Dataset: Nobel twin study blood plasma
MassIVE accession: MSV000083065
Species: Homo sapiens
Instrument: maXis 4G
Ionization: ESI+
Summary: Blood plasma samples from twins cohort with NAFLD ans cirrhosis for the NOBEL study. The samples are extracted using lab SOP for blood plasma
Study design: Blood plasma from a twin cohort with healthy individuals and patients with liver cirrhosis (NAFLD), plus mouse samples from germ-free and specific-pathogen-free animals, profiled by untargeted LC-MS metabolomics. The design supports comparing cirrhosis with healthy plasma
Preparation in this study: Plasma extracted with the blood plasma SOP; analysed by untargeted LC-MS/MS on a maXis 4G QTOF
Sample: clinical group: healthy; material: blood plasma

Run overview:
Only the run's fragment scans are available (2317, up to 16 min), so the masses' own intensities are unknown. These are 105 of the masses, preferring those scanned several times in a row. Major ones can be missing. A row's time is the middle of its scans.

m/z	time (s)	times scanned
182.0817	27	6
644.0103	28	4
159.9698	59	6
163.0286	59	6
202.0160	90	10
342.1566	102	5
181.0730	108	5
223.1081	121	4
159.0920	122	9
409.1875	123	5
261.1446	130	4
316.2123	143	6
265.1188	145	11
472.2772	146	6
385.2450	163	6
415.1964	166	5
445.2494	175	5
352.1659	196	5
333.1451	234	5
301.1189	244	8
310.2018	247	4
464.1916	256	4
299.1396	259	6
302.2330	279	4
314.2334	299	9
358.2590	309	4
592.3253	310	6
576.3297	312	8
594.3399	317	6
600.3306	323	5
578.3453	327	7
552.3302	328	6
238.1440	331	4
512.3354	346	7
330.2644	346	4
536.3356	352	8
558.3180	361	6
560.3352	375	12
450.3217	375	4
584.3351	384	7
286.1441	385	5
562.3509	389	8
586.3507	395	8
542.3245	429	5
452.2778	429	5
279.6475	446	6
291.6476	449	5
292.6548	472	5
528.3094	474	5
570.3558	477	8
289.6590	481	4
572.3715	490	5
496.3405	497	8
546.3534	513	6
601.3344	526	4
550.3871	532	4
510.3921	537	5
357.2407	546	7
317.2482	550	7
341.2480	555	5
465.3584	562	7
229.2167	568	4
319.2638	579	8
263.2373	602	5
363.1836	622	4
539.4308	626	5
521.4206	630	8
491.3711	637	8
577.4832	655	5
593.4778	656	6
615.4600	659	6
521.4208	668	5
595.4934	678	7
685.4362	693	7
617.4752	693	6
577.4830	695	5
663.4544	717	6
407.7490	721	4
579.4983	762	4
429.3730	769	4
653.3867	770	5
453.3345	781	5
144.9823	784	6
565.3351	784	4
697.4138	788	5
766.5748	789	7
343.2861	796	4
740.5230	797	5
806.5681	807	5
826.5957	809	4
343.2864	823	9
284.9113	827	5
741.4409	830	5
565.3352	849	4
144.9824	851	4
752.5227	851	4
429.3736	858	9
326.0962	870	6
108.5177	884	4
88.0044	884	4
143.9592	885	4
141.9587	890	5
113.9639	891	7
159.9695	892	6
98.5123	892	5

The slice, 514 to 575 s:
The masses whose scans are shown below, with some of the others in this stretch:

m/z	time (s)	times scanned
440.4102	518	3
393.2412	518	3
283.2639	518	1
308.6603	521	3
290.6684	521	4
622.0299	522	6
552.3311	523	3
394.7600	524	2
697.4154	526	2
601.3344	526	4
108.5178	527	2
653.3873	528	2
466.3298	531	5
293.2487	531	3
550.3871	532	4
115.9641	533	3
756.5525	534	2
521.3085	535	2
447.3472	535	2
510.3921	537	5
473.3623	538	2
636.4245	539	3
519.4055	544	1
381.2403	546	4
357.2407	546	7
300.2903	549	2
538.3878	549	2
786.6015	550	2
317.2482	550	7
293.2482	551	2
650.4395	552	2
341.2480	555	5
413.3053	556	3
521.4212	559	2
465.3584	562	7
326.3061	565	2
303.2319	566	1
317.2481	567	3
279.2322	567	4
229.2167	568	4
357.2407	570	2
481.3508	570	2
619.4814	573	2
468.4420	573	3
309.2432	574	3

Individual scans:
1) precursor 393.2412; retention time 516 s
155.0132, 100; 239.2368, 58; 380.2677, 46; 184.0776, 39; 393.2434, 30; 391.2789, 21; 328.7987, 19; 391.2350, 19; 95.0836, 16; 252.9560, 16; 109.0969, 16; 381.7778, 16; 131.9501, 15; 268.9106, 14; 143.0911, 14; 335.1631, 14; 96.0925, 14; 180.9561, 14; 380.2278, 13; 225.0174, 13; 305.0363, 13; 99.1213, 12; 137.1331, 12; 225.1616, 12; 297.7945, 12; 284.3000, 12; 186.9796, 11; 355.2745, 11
Ion formula probably C19H38O6P+. Some main peaks are unassigned, so the spectrum may be mixed.

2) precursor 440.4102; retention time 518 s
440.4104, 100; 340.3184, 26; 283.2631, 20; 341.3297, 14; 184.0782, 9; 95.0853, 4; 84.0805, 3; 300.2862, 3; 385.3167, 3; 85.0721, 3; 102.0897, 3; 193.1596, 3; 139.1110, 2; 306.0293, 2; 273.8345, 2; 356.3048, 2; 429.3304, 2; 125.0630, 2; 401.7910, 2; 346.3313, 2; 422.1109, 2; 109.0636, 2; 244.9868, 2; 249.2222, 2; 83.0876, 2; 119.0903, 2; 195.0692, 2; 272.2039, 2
Ion formula probably C27H54NO3+.

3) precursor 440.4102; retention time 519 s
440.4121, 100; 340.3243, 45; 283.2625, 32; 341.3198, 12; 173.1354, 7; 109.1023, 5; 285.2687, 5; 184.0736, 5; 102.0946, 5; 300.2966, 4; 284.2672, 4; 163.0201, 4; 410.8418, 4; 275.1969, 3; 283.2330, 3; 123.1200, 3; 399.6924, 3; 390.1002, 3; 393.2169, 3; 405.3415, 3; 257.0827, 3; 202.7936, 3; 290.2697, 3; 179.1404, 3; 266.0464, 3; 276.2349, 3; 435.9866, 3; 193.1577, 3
Ion formula probably C27H54NO3+.

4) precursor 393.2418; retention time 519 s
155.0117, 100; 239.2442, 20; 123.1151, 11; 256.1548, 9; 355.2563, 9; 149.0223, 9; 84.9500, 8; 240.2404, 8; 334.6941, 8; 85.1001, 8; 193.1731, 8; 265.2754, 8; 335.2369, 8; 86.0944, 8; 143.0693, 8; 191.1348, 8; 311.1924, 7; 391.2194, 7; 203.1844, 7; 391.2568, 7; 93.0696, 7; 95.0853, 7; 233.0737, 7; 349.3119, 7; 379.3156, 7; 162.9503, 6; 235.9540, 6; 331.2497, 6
Ion formula probably C19H38O6P+. This scan alone may not settle the call.

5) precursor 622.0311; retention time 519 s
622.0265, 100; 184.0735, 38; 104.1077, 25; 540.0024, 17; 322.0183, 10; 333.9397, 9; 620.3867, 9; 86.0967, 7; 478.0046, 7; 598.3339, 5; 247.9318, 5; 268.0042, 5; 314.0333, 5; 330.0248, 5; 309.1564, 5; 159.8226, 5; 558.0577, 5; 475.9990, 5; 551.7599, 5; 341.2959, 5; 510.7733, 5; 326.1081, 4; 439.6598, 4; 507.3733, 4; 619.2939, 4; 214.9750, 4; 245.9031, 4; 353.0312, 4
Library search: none. No formula scored well. Low-mass fragments fit 104.1077 C5H14NO+, 86.0967 C5H12N+.

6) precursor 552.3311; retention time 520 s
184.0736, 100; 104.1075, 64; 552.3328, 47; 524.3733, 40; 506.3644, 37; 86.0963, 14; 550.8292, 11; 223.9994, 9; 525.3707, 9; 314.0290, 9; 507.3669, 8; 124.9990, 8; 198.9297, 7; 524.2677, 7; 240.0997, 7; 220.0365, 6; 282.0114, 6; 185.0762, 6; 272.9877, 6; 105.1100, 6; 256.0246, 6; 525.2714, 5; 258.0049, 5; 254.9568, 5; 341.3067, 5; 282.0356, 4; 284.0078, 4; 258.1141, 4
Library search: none. No formula scored well. Low-mass fragments fit 104.1075 C5H14NO+, 86.0963 C5H12N+.

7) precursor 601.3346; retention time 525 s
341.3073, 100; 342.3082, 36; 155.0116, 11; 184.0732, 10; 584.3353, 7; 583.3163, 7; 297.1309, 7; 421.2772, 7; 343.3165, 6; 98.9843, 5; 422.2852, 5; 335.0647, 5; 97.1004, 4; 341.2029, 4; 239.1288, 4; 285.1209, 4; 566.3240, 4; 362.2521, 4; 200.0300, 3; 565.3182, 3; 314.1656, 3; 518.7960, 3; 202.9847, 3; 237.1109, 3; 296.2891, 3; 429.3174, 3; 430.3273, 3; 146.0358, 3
The ion is C27H54O12P+. This scan alone may not settle the call.

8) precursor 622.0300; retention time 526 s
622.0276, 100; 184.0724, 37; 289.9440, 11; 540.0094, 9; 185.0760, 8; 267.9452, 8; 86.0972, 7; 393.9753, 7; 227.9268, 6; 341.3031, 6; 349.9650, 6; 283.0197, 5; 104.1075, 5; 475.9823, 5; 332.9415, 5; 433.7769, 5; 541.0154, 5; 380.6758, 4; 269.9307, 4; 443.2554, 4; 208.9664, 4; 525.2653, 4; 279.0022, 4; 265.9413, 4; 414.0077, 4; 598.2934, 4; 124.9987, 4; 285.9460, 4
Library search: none. No formula scored well. Low-mass fragments fit 104.1075 C5H14NO+, 86.0972 C5H12N+.

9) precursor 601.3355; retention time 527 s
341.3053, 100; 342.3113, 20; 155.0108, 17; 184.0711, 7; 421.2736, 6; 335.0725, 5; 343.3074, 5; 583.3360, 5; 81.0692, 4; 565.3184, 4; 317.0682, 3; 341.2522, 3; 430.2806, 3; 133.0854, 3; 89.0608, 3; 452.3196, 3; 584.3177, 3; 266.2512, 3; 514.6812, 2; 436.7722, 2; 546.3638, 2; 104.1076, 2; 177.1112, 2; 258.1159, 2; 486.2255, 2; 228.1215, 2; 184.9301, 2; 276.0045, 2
A weak lead: LPI 18:0, C27H53O12P, [M+H]+. This scan alone may not settle the call. (p = 0.69).
Fragment ions:
  81.0692 = C6H9+
  155.0108 = C3H8O5P+
  341.3053 = C21H41O3+
  421.2736 = C21H42O6P+

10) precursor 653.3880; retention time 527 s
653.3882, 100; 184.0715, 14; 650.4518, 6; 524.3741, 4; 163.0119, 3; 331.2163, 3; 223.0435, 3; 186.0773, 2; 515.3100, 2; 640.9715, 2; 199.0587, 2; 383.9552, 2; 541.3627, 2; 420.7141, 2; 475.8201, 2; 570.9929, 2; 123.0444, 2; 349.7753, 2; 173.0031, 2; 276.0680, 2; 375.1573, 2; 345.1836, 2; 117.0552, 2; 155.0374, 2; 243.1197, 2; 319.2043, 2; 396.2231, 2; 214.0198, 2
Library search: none. No formula scored well. Low-mass fragments fit 123.0444 C7H7O2+, 117.0552 C5H9O3+.

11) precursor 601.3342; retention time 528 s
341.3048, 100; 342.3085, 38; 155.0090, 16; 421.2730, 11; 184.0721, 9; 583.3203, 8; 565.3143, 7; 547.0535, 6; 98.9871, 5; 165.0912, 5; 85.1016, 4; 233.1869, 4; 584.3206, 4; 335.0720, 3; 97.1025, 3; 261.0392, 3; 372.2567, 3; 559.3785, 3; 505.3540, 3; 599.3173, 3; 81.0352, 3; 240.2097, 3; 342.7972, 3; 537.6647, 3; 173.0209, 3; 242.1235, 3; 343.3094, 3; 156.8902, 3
A weak lead: LPI 18:0, C27H53O12P, [M+H]+. This scan alone may not settle the call. (p = 0.69).
Fragment ions:
  165.0912 = C10H13O2+
  341.3048 = C21H41O3+
  421.2730 = C21H42O6P+
  565.3143 = C27H50O10P+

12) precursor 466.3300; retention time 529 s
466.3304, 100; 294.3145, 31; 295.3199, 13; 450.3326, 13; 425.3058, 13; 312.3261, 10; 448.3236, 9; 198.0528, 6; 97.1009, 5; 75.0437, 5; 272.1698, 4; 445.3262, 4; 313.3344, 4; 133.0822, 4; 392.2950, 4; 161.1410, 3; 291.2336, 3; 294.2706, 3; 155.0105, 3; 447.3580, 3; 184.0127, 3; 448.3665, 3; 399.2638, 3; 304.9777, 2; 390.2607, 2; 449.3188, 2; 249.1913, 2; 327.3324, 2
The ion is C23H49NO6P+.

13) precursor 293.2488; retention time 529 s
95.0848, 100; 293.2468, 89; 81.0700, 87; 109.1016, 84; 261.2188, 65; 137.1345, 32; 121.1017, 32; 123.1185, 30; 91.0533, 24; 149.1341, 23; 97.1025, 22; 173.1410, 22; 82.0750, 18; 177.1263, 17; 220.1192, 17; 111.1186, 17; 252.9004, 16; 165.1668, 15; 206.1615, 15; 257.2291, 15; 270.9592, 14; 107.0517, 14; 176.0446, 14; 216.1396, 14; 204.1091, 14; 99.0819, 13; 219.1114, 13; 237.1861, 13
The ion is C19H33O2+.

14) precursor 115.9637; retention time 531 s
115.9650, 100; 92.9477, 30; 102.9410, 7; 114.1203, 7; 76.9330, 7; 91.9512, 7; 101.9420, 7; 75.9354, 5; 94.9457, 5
Likely inorganic or metal-containing ion. (p = 0.80)

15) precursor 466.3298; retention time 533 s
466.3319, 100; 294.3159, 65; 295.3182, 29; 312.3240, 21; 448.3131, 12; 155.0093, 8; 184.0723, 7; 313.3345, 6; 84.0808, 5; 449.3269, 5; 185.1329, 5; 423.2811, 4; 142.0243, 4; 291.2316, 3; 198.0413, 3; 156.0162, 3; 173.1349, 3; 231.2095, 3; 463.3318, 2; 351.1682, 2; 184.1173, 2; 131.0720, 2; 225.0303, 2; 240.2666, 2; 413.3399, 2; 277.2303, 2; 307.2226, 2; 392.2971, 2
The ion is C23H49NO6P+. This scan alone may not settle the call.

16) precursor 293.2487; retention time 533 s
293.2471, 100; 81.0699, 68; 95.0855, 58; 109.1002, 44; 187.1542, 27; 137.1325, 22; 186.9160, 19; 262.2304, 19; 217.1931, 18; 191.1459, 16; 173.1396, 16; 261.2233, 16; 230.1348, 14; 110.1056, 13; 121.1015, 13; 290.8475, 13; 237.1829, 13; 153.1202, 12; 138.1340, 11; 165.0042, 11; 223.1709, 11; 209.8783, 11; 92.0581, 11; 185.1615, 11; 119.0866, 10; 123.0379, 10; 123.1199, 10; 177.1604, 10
The ion is C19H33O2+.

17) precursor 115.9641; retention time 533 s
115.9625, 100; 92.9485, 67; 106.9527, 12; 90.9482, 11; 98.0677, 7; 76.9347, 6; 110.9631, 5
Likely inorganic or metal-containing ion. (p = 0.65)

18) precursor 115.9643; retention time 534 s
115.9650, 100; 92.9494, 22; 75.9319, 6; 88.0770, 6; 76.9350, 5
Likely inorganic or metal-containing ion. (p = 0.65)

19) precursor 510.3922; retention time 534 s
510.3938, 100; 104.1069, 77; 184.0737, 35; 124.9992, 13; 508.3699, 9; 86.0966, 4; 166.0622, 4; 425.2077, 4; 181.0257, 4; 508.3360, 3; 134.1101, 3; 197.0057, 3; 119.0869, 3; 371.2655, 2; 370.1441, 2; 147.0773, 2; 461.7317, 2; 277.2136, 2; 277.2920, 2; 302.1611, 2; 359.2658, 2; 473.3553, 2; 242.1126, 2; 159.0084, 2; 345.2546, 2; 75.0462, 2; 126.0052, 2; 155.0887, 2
Likely the lipid LPC O-18:0 (C26H56NO6P, [M+H]+). (p = 0.73).
Fragment ions:
  86.0966 = C5H12N+
  104.1069 = C5H14NO+
  124.9992 = C2H6O4P+
  166.0622 = C5H13NO3P+
  181.0257 = C5H10O5P+
  184.0737 = C5H15NO4P+
  510.3938 = C26H57NO6P+ (precursor)

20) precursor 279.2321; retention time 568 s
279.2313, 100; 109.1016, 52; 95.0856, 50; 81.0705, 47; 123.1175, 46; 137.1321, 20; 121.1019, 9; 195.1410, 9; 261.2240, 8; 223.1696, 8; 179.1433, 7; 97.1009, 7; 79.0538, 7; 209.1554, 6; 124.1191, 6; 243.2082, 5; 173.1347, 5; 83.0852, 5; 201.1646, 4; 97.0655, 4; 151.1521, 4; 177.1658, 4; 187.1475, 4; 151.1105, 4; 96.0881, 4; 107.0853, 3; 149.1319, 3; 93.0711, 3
The ion is C18H31O2+. (p = 1.00).
Fragment ions:
  79.0538 = C6H7+
  81.0705 = C6H9+
  83.0852 = C6H11+
  95.0856 = C7H11+
  97.0655 = C6H9O+
  97.1009 = C7H13+
  107.0853 = C8H11+
  109.1016 = C8H13+
  121.1019 = C9H13+
  123.1175 = C9H15+
  137.1321 = C10H17+
  149.1319 = C11H17+
  179.1433 = C12H19O+
  201.1646 = C15H21+
  223.1696 = C14H23O2+
  279.2313 = C18H31O2+ (precursor)

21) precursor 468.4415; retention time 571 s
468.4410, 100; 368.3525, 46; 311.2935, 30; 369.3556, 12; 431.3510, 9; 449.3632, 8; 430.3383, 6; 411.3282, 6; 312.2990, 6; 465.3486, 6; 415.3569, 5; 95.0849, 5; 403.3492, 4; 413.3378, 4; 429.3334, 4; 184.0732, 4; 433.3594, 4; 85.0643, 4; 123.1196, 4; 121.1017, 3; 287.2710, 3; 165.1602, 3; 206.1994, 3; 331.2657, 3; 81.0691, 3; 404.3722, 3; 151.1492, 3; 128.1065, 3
The ion is C29H58NO3+. (p = 0.94).
Fragment ions:
  81.0691 = C6H9+
  85.0643 = C5H9O+
  95.0849 = C7H11+
  121.1017 = C9H13+
  128.1065 = C7H14NO+
  151.1492 = C11H19+
  311.2935 = C20H39O2+
  368.3525 = C23H46NO2+
  468.4410 = C29H58NO3+ (precursor)
Candidates for C29H57NO3 [M+H]+, with the chance of each:
  CCCCCCCCCCCCCCCCCC(=O)OCCN1C(C)(C)CC(O)CC1(C)C (0.22)
  CCCCCCCCCCCCCCCCCCOC(=O)CN1C(C)(C)CC(O)CC1(C)C (0.03)
  none of these (0.75)

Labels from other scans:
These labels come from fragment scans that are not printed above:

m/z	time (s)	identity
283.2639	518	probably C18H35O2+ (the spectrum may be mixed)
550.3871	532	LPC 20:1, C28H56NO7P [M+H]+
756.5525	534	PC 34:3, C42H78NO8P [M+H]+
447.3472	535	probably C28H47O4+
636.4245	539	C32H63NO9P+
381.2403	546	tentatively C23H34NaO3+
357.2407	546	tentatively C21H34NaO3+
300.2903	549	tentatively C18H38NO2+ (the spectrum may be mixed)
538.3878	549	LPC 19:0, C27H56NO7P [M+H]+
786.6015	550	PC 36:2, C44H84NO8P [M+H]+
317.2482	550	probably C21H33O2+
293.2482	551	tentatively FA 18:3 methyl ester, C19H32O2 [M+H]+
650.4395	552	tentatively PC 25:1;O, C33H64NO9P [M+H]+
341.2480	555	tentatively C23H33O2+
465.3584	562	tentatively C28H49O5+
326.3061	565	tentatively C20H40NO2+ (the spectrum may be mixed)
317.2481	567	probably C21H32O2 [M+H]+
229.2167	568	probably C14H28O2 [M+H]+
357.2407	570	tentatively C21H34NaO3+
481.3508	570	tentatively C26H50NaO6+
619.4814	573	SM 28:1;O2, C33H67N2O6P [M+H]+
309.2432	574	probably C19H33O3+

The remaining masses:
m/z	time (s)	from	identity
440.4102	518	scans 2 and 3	tentatively C27H54NO3+
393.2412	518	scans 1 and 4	tentatively C19H38O6P+ (the spectrum may be mixed)
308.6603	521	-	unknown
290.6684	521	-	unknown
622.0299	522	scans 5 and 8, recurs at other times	unknown (perhaps background, or a peak's tail)
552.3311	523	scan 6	unknown
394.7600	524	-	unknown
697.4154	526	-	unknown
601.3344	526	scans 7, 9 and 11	tentatively LPI 18:0, C27H53O12P [M+H]+
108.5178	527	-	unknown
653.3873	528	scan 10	unknown
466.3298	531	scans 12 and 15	probably C23H49NO6P+
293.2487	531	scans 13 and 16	probably C19H33O2+
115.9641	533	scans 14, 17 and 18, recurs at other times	probably an inorganic or metal-containing ion (perhaps background, or a peak's tail)
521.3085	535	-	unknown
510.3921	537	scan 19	likely LPC O-18:0, C26H56NO6P [M+H]+
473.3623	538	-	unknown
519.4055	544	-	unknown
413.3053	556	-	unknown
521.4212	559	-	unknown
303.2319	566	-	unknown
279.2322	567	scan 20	C18H31O2+
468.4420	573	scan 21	C29H58NO3+